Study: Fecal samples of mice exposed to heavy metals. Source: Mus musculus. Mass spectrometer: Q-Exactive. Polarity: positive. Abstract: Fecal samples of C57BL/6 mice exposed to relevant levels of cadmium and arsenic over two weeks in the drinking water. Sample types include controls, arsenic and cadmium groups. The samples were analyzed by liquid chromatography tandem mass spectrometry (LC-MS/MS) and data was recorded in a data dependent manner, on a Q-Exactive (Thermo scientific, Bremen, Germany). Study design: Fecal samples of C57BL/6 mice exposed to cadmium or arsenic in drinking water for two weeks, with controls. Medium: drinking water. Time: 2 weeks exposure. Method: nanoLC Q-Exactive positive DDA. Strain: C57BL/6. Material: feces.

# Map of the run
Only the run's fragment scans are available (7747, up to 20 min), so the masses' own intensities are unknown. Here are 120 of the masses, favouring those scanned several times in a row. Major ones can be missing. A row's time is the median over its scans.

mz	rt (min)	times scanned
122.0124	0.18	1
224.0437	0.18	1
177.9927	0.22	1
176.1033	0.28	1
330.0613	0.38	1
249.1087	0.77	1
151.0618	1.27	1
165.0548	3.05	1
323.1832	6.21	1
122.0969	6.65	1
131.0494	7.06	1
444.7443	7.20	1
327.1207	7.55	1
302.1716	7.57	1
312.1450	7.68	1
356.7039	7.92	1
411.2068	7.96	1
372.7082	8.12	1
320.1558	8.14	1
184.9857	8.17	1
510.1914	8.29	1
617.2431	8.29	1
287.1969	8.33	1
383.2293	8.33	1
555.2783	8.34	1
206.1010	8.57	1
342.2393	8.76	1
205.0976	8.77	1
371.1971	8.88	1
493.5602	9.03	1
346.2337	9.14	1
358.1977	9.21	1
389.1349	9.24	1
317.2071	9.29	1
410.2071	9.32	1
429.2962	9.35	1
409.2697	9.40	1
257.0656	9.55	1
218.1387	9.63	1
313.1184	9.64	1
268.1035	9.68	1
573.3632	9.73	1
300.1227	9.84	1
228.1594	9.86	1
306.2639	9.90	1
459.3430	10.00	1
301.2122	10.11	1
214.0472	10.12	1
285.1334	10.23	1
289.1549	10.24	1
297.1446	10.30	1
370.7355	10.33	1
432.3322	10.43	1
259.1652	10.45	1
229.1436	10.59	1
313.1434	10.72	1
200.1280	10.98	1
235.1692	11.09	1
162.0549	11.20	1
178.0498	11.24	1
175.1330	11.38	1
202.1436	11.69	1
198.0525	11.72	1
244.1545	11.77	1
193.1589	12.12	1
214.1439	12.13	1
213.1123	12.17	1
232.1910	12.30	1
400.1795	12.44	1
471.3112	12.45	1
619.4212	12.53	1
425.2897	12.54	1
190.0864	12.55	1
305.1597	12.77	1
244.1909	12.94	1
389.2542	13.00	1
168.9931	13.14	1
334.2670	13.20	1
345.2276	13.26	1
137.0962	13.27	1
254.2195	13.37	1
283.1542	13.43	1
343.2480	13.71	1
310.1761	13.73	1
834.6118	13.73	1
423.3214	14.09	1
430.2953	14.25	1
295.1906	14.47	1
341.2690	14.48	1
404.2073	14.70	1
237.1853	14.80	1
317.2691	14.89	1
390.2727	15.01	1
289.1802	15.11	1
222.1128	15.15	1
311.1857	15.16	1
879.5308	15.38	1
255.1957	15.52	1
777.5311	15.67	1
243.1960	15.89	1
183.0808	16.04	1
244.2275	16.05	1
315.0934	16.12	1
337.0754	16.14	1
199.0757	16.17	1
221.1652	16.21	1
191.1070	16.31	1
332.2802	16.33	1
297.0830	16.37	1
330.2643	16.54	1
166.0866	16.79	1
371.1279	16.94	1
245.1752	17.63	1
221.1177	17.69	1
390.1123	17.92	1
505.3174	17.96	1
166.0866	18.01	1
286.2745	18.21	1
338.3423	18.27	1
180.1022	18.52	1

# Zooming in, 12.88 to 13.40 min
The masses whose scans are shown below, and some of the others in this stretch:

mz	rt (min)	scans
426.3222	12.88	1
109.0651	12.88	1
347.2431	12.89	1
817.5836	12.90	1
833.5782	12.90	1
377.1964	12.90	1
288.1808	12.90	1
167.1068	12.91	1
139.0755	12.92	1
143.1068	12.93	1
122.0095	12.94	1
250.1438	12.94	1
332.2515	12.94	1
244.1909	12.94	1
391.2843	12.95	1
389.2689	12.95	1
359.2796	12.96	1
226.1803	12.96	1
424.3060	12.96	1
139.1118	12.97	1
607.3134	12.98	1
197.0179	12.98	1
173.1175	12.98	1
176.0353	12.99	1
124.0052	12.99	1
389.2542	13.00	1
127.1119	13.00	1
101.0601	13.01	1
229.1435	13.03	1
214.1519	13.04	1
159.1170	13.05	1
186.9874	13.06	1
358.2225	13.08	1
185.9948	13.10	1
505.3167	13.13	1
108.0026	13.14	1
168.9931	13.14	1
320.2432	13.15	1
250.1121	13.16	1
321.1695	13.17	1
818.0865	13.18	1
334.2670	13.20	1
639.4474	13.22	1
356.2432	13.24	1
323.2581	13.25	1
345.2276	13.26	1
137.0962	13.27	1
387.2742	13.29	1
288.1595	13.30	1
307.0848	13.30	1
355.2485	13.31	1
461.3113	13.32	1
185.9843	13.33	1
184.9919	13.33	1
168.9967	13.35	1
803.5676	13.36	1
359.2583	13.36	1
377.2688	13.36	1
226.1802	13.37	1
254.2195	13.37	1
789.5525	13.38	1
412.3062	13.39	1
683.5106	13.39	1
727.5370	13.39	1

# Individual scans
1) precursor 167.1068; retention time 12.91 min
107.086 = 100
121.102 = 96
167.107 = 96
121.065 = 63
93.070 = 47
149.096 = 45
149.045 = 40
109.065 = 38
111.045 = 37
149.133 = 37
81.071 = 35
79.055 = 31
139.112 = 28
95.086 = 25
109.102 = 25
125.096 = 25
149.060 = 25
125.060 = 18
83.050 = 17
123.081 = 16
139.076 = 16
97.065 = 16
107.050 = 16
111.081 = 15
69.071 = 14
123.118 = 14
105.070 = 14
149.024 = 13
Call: Ion formula C10H15O2+; adduct and structure open. (p = 1.00).
Peaks:
- m/z 167.107 C10H15O2+ (precursor)
- m/z 149.096 C10H13O+
- m/z 139.112 C9H15O+
- m/z 139.076 C8H11O2+
- m/z 125.096 C8H13O+
- m/z 125.060 C7H9O2+
- m/z 123.118 C9H15+
- m/z 123.081 C8H11O+
- m/z 121.102 C9H13+
- m/z 121.065 C8H9O+
- m/z 111.081 C7H11O+
- m/z 111.045 C6H7O2+
- m/z 109.102 C8H13+
- m/z 109.065 C7H9O+
- m/z 107.086 C8H11+
- m/z 107.050 C7H7O+
- m/z 105.070 C8H9+
- m/z 97.065 C6H9O+
- m/z 95.086 C7H11+
- m/z 93.070 C7H9+
- m/z 83.050 C5H7O+
- m/z 81.071 C6H9+
- m/z 79.055 C6H7+
- m/z 69.071 C5H9+

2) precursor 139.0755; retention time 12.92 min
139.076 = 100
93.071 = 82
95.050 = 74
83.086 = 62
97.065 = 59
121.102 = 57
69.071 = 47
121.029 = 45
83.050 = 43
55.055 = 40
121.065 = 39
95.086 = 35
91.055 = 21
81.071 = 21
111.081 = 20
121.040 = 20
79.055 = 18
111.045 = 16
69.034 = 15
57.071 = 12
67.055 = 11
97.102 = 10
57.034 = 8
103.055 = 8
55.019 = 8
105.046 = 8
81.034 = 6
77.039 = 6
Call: Ion formula C8H11O2+; adduct and structure open. (p = 1.00).
Peaks:
- m/z 139.076 C8H11O2+ (precursor)
- m/z 121.065 C8H9O+
- m/z 111.081 C7H11O+
- m/z 111.045 C6H7O2+
- m/z 103.055 C8H7+
- m/z 97.065 C6H9O+
- m/z 95.086 C7H11+
- m/z 95.050 C6H7O+
- m/z 93.071 C7H9+
- m/z 91.055 C7H7+
- m/z 83.086 C6H11+
- m/z 83.050 C5H7O+
- m/z 81.071 C6H9+
- m/z 81.034 C5H5O+
- m/z 79.055 C6H7+
- m/z 77.039 C6H5+
- m/z 69.071 C5H9+
- m/z 69.034 C4H5O+
- m/z 67.055 C5H7+
- m/z 57.071 C4H9+
- m/z 57.034 C3H5O+
- m/z 55.055 C4H7+
- m/z 55.019 C3H3O+

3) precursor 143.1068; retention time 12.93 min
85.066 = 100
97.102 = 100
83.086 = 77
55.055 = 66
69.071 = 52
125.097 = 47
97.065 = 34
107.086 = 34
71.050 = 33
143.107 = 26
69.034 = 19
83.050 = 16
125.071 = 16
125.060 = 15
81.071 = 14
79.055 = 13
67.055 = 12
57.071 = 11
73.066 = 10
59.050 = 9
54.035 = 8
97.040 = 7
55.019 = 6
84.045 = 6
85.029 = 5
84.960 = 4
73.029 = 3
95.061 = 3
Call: Likely formula C8H14O2 ([M+H]+, ion C8H15O2+). (p = 0.83).
Peaks:
- m/z 143.107 C8H15O2+ (precursor)
- m/z 125.097 C8H13O+
- m/z 107.086 C8H11+
- m/z 97.102 C7H13+
- m/z 97.065 C6H9O+
- m/z 85.066 C5H9O+
- m/z 85.029 C4H5O2+
- m/z 83.086 C6H11+
- m/z 83.050 C5H7O+
- m/z 81.071 C6H9+
- m/z 79.055 C6H7+
- m/z 73.066 C4H9O+
- m/z 71.050 C4H7O+
- m/z 69.071 C5H9+
- m/z 69.034 C4H5O+
- m/z 67.055 C5H7+
- m/z 59.050 C3H7O+
- m/z 57.071 C4H9+
- m/z 55.055 C4H7+
- m/z 55.019 C3H3O+

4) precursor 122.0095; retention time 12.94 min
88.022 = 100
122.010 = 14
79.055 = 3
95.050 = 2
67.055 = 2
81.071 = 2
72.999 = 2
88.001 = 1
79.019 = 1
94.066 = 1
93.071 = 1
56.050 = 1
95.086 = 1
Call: [M+H]+ of C3H7NS2; best candidate, uncertain: Dimethyldithiocarbamic acid, CN(C)C(=S)S. (p = 0.59). Likely class: Thioureas.
Peaks:
- m/z 122.010 C3H8NS2+ (precursor)
- m/z 88.022 C3H6NS+
Structure candidates for C3H7NS2 [M+H]+, most likely first:
- 0.59 Dimethyldithiocarbamic acid, CN(C)C(=S)S
- 0.07 2-aminopropanedithioic acid, CC(N)C(=S)S
- 0.34 something else

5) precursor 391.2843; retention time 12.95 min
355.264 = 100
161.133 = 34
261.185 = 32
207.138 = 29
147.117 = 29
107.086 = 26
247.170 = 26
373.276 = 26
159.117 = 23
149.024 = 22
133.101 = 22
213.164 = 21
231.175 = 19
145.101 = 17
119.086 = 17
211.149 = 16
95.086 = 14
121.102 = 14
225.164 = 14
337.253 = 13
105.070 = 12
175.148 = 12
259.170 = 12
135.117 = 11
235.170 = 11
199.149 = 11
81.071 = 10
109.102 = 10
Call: Ion formula C24H39O4+; adduct and structure open. (p = 1.00). Likely class: Steroids and steroid derivatives.
Peaks:
- m/z 373.276 C24H37O3+
- m/z 355.264 C24H35O2+
- m/z 337.253 C24H33O+
- m/z 261.185 C17H25O2+
- m/z 259.170 C17H23O2+
- m/z 247.170 C16H23O2+
- m/z 235.170 C15H23O2+
- m/z 231.175 C16H23O+
- m/z 213.164 C16H21+
- m/z 211.149 C16H19+
- m/z 207.138 C13H19O2+
- m/z 199.149 C15H19+
- m/z 175.148 C13H19+
- m/z 161.133 C12H17+
- m/z 159.117 C12H15+
- m/z 149.024 C8H5O3+
- m/z 147.117 C11H15+
- m/z 145.101 C11H13+
- m/z 135.117 C10H15+
- m/z 133.101 C10H13+
- m/z 121.102 C9H13+
- m/z 119.086 C9H11+
- m/z 109.102 C8H13+
- m/z 107.086 C8H11+
- m/z 105.070 C8H9+
- m/z 95.086 C7H11+
- m/z 81.071 C6H9+

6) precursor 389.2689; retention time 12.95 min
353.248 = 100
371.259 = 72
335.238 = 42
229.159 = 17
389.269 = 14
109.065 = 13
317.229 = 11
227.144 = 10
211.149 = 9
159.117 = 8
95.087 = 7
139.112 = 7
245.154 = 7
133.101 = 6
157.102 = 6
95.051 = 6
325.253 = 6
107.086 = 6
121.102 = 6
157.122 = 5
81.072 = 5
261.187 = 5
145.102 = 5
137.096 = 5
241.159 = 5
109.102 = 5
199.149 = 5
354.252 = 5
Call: Ion formula C24H37O4+; adduct and structure open. (p = 1.00). Likely class: Steroids and steroid derivatives. May be an in-source fragment.
Peaks:
- m/z 389.269 C24H37O4+ (precursor)
- m/z 371.259 C24H35O3+
- m/z 353.248 C24H33O2+
- m/z 335.238 C24H31O+
- m/z 325.253 C23H33O+
- m/z 317.229 C24H29+
- m/z 261.187 C17H25O2+
- m/z 245.154 C16H21O2+
- m/z 241.159 C17H21O+
- m/z 229.159 C16H21O+
- m/z 227.144 C16H19O+
- m/z 211.149 C16H19+
- m/z 199.149 C15H19+
- m/z 159.117 C12H15+
- m/z 157.122 C9H17O2+
- m/z 157.102 C12H13+
- m/z 145.102 C11H13+
- m/z 139.112 C9H15O+
- m/z 137.096 C9H13O+
- m/z 133.101 C10H13+
- m/z 121.102 C9H13+
- m/z 109.102 C8H13+
- m/z 109.065 C7H9O+
- m/z 107.086 C8H11+

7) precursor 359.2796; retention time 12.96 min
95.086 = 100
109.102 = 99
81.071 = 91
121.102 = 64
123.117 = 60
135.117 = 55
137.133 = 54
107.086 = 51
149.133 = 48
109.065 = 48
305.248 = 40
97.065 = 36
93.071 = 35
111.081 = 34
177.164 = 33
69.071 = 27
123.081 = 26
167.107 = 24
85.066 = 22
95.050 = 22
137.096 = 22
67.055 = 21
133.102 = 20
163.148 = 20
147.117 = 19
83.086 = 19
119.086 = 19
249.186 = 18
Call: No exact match. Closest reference: FA 18:1;O2 ([M+H]+ 315.2530), shifted by +44.0262 (+C2H4O). Likely C20H38O5, observed as [M+H]+. Treat the relationship as a lead only.
Peaks:
- m/z 305.248 C20H33O2+
- m/z 149.133 C11H17+
- m/z 147.117 C11H15+
- m/z 137.133 C10H17+
- m/z 137.096 C9H13O+
- m/z 135.117 C10H15+
- m/z 123.117 C9H15+
- m/z 123.081 C8H11O+
- m/z 121.102 C9H13+
- m/z 119.086 C9H11+
- m/z 111.081 C7H11O+
- m/z 109.102 C8H13+
- m/z 107.086 C8H11+
- m/z 97.065 C6H9O+
- m/z 95.086 C7H11+
- m/z 93.071 C7H9+
- m/z 85.066 C5H9O+
- m/z 83.086 C6H11+
- m/z 81.071 C6H9+
- m/z 69.071 C5H9+
- m/z 67.055 C5H7+

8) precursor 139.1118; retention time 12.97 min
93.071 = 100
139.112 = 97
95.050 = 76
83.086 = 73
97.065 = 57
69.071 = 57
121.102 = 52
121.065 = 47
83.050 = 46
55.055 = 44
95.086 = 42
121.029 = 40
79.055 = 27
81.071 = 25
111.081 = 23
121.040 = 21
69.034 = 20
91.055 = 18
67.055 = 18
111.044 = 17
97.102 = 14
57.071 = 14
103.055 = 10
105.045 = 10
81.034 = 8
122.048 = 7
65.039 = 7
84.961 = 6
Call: Ion formula C9H15O+; adduct and structure open. (p = 1.00).
Peaks:
- m/z 139.112 C9H15O+ (precursor)
- m/z 121.102 C9H13+
- m/z 111.081 C7H11O+
- m/z 97.102 C7H13+
- m/z 97.065 C6H9O+
- m/z 95.086 C7H11+
- m/z 95.050 C6H7O+
- m/z 93.071 C7H9+
- m/z 91.055 C7H7+
- m/z 83.086 C6H11+
- m/z 83.050 C5H7O+
- m/z 81.071 C6H9+
- m/z 81.034 C5H5O+
- m/z 79.055 C6H7+
- m/z 69.071 C5H9+
- m/z 69.034 C4H5O+
- m/z 67.055 C5H7+
- m/z 65.039 C5H5+
- m/z 57.071 C4H9+
- m/z 55.055 C4H7+

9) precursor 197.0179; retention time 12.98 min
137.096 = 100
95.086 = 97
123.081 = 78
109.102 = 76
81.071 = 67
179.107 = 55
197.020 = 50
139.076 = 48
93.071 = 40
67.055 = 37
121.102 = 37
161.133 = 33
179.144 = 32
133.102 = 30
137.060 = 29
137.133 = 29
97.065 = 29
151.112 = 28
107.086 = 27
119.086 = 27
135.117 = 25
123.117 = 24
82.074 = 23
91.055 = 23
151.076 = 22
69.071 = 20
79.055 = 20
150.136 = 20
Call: No confident formula. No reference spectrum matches.

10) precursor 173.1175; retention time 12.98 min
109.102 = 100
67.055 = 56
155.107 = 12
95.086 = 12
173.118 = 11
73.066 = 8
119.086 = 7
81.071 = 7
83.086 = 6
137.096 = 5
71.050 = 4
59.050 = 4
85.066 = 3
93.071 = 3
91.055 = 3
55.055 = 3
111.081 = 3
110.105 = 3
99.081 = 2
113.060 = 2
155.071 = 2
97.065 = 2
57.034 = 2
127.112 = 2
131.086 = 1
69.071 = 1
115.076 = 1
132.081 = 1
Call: Level 3: related to FA 9:2, with +H2O (+18.0106 Da). That gives C9H17O3+. Suggests water added: a hydrated form, or a less dehydrated ion of the same compound. Treat the relationship as a lead only.
Peaks:
- m/z 173.118 C9H17O3+ (precursor)
- m/z 155.107 C9H15O2+
- m/z 137.096 C9H13O+
- m/z 127.112 C8H15O+
- m/z 119.086 C9H11+
- m/z 115.076 C6H11O2+
- m/z 113.060 C6H9O2+
- m/z 111.081 C7H11O+
- m/z 109.102 C8H13+
- m/z 99.081 C6H11O+
- m/z 97.065 C6H9O+
- m/z 95.086 C7H11+
- m/z 93.071 C7H9+
- m/z 91.055 C7H7+
- m/z 85.066 C5H9O+
- m/z 83.086 C6H11+
- m/z 81.071 C6H9+
- m/z 73.066 C4H9O+
- m/z 71.050 C4H7O+
- m/z 69.071 C5H9+
- m/z 67.055 C5H7+
- m/z 59.050 C3H7O+
- m/z 57.034 C3H5O+
- m/z 55.055 C4H7+

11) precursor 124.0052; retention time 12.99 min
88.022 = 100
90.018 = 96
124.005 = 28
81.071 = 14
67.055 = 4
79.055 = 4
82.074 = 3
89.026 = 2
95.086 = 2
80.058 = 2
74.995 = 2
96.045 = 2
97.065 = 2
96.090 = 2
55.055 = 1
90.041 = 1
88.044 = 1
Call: Losses from the precursor: H2S to 90.018. No confident formula. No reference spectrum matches.

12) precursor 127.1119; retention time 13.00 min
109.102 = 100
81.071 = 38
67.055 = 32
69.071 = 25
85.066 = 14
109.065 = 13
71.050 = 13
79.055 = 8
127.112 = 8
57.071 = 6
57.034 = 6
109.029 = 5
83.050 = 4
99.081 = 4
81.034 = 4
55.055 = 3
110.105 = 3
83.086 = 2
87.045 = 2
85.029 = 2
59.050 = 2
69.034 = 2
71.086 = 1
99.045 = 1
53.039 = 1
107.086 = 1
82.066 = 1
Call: Likely formula C8H14O ([M+H]+, ion C8H15O+). (p = 0.87).
Peaks:
- m/z 127.112 C8H15O+ (precursor)
- m/z 109.102 C8H13+
- m/z 99.081 C6H11O+
- m/z 85.066 C5H9O+
- m/z 83.050 C5H7O+
- m/z 81.071 C6H9+
- m/z 79.055 C6H7+
- m/z 71.050 C4H7O+
- m/z 69.071 C5H9+
- m/z 67.055 C5H7+
- m/z 57.071 C4H9+
- m/z 57.034 C3H5O+

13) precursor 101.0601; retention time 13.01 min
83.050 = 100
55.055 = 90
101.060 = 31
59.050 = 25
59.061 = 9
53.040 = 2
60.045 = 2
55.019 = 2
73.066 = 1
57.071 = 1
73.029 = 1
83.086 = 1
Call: Likely formula C5H8O2 ([M+H]+, ion C5H9O2+). (p = 0.96). Likely class: Lactones.
Peaks:
- m/z 101.060 C5H9O2+ (precursor)
- m/z 83.050 C5H7O+
- m/z 59.050 C3H7O+
- m/z 55.055 C4H7+
Structure candidates for C5H8O2 [M+H]+, most likely first:
- 0.24 5-valerolactone, O=C1CCCCO1
- 0.09 pent-2-enoic acid, CCC=CC(=O)O
- 0.05 4-ethyloxetan-2-one, CCC1CC(=O)O1
- 0.62 something else

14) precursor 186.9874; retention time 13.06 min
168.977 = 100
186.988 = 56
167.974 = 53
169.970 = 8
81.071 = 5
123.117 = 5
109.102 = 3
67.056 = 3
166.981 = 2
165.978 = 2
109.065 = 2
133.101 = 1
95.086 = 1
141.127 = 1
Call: Losses from the precursor: H2O to 168.977. No confident formula. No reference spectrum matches.

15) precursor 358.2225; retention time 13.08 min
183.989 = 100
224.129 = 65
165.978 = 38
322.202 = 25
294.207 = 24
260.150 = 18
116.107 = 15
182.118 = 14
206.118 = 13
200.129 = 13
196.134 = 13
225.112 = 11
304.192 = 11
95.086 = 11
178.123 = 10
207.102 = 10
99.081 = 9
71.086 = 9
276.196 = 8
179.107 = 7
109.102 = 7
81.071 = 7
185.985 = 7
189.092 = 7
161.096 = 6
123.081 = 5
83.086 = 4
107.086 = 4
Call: Ion formula C18H32NO6+; adduct and structure open. (p = 0.96).
Peaks:
- m/z 322.202 C18H28NO4+
- m/z 304.192 C18H26NO3+
- m/z 294.207 C17H28NO3+
- m/z 276.196 C17H26NO2+
- m/z 260.150 C12H22NO5+
- m/z 225.112 C12H17O4+
- m/z 224.129 C12H18NO3+
- m/z 200.129 C10H18NO3+
- m/z 196.134 C11H18NO2+
- m/z 189.092 C12H13O2+
- m/z 182.118 C10H16NO2+
- m/z 179.107 C11H15O2+
- m/z 178.123 C11H16NO+
- m/z 161.096 C11H13O+
- m/z 123.081 C8H11O+
- m/z 116.107 C6H14NO+
- m/z 109.102 C8H13+
- m/z 107.086 C8H11+
- m/z 99.081 C6H11O+
- m/z 95.086 C7H11+
- m/z 83.086 C6H11+
- m/z 81.071 C6H9+
- m/z 71.086 C5H11+

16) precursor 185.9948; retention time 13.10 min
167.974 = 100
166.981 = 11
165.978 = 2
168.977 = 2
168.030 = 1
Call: Reads as inorganic or metal-containing ion. (p = 0.65)

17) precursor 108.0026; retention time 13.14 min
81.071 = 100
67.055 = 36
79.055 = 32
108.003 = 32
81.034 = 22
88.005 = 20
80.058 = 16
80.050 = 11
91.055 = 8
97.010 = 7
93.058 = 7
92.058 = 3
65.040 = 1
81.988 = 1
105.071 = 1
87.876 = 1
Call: No confident formula. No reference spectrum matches.

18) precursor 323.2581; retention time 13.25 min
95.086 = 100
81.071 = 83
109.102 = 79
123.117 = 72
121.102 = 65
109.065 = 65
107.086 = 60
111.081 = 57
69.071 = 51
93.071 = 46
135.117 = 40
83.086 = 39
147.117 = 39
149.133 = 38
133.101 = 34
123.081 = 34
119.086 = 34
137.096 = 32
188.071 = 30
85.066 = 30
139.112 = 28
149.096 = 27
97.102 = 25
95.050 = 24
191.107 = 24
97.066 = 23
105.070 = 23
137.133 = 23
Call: Level 3: related to FA 18:2;O, with +C2H2 (+26.0157 Da). Likely C20H34O3, observed as [M+H]+. The scaffold is a hypothesis.
Peaks:
- m/z 149.133 C11H17+
- m/z 147.117 C11H15+
- m/z 139.112 C9H15O+
- m/z 137.133 C10H17+
- m/z 137.096 C9H13O+
- m/z 135.117 C10H15+
- m/z 133.101 C10H13+
- m/z 123.117 C9H15+
- m/z 123.081 C8H11O+
- m/z 121.102 C9H13+
- m/z 119.086 C9H11+
- m/z 111.081 C7H11O+
- m/z 109.102 C8H13+
- m/z 109.065 C7H9O+
- m/z 107.086 C8H11+
- m/z 105.070 C8H9+
- m/z 97.102 C7H13+
- m/z 97.066 C6H9O+
- m/z 95.086 C7H11+
- m/z 95.050 C6H7O+
- m/z 93.071 C7H9+
- m/z 85.066 C5H9O+
- m/z 83.086 C6H11+
- m/z 81.071 C6H9+
- m/z 69.071 C5H9+

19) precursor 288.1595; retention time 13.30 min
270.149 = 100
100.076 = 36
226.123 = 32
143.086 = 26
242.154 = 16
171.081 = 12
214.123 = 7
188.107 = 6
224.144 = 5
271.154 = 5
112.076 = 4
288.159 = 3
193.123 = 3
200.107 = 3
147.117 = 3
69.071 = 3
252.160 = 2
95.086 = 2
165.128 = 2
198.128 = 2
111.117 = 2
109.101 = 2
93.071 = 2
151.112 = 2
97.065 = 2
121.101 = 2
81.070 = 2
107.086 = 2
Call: Ion formula C17H22NO3+; adduct and structure open. (p = 1.00).
Peaks:
- m/z 288.159 C17H22NO3+ (precursor)
- m/z 270.149 C17H20NO2+
- m/z 242.154 C16H20NO+
- m/z 226.123 C15H16NO+
- m/z 224.144 C16H18N+
- m/z 214.123 C14H16NO+
- m/z 188.107 C12H14NO+
- m/z 171.081 C12H11O+
- m/z 143.086 C11H11+
- m/z 100.076 C5H10NO+

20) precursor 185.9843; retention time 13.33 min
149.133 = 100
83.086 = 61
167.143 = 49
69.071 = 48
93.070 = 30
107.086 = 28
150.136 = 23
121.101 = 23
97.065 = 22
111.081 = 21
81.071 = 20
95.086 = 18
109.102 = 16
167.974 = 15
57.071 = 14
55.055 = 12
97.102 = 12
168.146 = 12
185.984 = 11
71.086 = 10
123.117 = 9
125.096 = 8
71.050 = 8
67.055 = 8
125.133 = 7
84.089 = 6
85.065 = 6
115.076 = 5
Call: Losses from the precursor: H2O to 167.974. No confident formula. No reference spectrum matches.

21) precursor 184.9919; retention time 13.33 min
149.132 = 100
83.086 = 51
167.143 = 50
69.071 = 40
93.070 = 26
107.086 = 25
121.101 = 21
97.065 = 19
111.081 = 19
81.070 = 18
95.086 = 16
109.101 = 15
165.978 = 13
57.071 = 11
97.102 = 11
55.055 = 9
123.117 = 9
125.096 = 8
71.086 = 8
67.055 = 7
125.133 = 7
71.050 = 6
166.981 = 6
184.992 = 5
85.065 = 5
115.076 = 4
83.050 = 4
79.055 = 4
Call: No confident formula. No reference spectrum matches.

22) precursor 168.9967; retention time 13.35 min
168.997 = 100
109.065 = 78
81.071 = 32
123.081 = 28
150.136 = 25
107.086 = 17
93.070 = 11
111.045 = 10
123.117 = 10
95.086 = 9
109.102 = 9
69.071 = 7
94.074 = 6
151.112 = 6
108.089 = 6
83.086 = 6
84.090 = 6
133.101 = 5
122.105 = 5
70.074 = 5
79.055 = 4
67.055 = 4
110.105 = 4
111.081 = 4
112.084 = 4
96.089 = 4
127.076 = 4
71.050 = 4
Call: No confident formula. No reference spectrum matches.

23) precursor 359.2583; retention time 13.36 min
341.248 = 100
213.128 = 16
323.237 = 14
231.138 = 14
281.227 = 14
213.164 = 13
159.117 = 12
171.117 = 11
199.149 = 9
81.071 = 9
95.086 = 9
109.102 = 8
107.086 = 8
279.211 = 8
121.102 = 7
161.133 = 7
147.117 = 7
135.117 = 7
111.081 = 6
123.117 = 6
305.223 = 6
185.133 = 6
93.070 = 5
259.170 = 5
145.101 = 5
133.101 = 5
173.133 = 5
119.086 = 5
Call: Ion formula C23H35O3+; adduct and structure open. (p = 1.00). Likely class: Steroids and steroid derivatives.
Peaks:
- m/z 341.248 C23H33O2+
- m/z 281.227 C21H29+
- m/z 279.211 C21H27+
- m/z 259.170 C17H23O2+
- m/z 231.138 C15H19O2+
- m/z 213.164 C16H21+
- m/z 213.128 C15H17O+
- m/z 199.149 C15H19+
- m/z 185.133 C14H17+
- m/z 173.133 C13H17+
- m/z 171.117 C13H15+
- m/z 161.133 C12H17+
- m/z 159.117 C12H15+
- m/z 147.117 C11H15+
- m/z 145.101 C11H13+
- m/z 135.117 C10H15+
- m/z 133.101 C10H13+
- m/z 123.117 C9H15+
- m/z 121.102 C9H13+
- m/z 119.086 C9H11+
- m/z 111.081 C7H11O+
- m/z 109.102 C8H13+
- m/z 107.086 C8H11+
- m/z 95.086 C7H11+
- m/z 93.070 C7H9+
- m/z 81.071 C6H9+

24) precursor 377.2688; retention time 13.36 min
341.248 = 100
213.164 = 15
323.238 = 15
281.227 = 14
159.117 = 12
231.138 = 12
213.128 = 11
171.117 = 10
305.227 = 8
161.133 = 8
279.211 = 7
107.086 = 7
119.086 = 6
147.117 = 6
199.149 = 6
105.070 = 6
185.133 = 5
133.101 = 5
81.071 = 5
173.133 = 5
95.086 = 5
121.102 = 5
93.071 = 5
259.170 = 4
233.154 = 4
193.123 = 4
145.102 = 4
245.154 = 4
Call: [M+H-H2O]+ of C23H38O5; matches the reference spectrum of CC(CC(=O)O)C1CCC2C3C(O)CC4CC(O)CCC4(C)C3CC(O)C12C.
Peaks:
- m/z 341.248 C23H33O2+
- m/z 323.238 C23H31O+
- m/z 305.227 C23H29+
- m/z 281.227 C21H29+
- m/z 279.211 C21H27+
- m/z 259.170 C17H23O2+
- m/z 245.154 C16H21O2+
- m/z 233.154 C15H21O2+
- m/z 231.138 C15H19O2+
- m/z 213.164 C16H21+
- m/z 199.149 C15H19+
- m/z 193.123 C12H17O2+
- m/z 185.133 C14H17+
- m/z 173.133 C13H17+
- m/z 171.117 C13H15+
- m/z 161.133 C12H17+
- m/z 159.117 C12H15+
- m/z 147.117 C11H15+
- m/z 145.102 C11H13+
- m/z 133.101 C10H13+
- m/z 121.102 C9H13+
- m/z 119.086 C9H11+
- m/z 107.086 C8H11+
- m/z 105.070 C8H9+

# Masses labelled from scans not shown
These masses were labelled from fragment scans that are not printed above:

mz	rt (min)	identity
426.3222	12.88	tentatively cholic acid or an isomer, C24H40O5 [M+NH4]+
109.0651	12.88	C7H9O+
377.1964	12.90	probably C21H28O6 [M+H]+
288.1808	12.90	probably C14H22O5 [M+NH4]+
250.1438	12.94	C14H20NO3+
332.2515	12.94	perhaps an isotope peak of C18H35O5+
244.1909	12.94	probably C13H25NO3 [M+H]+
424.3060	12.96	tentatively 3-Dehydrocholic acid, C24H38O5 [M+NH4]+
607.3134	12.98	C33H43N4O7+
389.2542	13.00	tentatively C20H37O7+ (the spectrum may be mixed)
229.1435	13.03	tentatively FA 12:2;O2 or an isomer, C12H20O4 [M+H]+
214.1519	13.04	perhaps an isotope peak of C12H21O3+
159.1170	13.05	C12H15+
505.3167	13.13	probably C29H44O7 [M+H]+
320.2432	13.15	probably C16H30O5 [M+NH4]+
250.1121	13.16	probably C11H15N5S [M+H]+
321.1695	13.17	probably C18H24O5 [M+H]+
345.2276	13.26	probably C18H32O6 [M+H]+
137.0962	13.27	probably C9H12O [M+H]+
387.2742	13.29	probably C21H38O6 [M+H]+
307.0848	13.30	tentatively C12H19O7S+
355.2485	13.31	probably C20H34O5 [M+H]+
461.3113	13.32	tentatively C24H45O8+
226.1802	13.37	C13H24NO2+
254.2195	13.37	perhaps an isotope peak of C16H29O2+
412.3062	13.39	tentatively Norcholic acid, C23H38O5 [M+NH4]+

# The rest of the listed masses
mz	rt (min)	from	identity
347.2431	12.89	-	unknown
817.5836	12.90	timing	probably [2M+H]+ of the molecule that gives 426.3222 (tentatively cholic acid or an isomer)
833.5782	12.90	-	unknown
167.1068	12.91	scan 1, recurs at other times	C10H15O2+ (perhaps background, or a peak's tail)
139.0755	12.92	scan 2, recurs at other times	C8H11O2+ (perhaps background, or a peak's tail)
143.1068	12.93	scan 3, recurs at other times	probably C8H14O2 [M+H]+ (perhaps background, or a peak's tail)
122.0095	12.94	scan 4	tentatively Dimethyldithiocarbamic acid, C3H7NS2 [M+H]+, usually a lab contaminant
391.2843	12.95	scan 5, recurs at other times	C24H39O4+ (perhaps background, or a peak's tail)
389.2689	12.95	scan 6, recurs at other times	C24H37O4+ (perhaps background, or a peak's tail)
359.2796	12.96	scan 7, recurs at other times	probably C20H38O5 [M+H]+ (perhaps background, or a peak's tail)
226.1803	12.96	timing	probably [M+H-H2O]+ of the molecule that gives 244.1909 (C13H25NO3)
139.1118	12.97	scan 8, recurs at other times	C9H15O+ (perhaps background, or a peak's tail)
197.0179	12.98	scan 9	unknown
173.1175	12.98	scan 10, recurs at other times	C9H17O3+ (perhaps background, or a peak's tail)
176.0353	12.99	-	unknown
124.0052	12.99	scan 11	unknown
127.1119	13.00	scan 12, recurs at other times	probably C8H14O [M+H]+ (perhaps background, or a peak's tail)
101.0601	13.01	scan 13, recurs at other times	probably C5H8O2 [M+H]+ (perhaps background, or a peak's tail)
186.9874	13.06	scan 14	unknown
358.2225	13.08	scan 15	C18H32NO6+
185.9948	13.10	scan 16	probably an inorganic or metal-containing ion
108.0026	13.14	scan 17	unknown
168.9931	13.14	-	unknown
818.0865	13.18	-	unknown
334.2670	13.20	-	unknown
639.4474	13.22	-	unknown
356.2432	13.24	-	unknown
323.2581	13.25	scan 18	probably C20H34O3 [M+H]+
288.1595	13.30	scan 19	C17H22NO3+
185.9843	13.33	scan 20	unknown
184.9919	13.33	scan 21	unknown
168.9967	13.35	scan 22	unknown
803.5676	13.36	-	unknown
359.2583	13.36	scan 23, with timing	probably [M+H-2H2O]+ of the molecule that gives 377.2688 (C23H38O5)
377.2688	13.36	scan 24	putatively CC(CC(=O)O)C1CCC2C3C(O)CC4CC(O)CCC4(C)C3CC(O)C12C, C23H38O5 [M+H-H2O]+
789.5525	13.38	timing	probably [2M+H]+ of the molecule that gives 377.2688 (C23H38O5)
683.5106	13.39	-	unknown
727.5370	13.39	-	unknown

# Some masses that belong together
- At 12.88 min, 2 masses probably come from one molecule, tentatively cholic acid or an isomer (C24H40O5): 426.3222 [M+NH4]+ and 817.5836 [2M+H]+.
- At 12.94 min, 2 masses probably come from one molecule, C13H25NO3: 244.1909 [M+H]+ and 226.1803 [M+H-H2O]+.
- At 13.36 min, 3 masses probably come from one molecule, putatively CC(CC(=O)O)C1CCC2C3C(O)CC4CC(O)CCC4(C)C3CC(O)C12C (C23H38O5): 377.2688 [M+H-H2O]+, 359.2583 [M+H-2H2O]+ and 789.5525 [2M+H]+.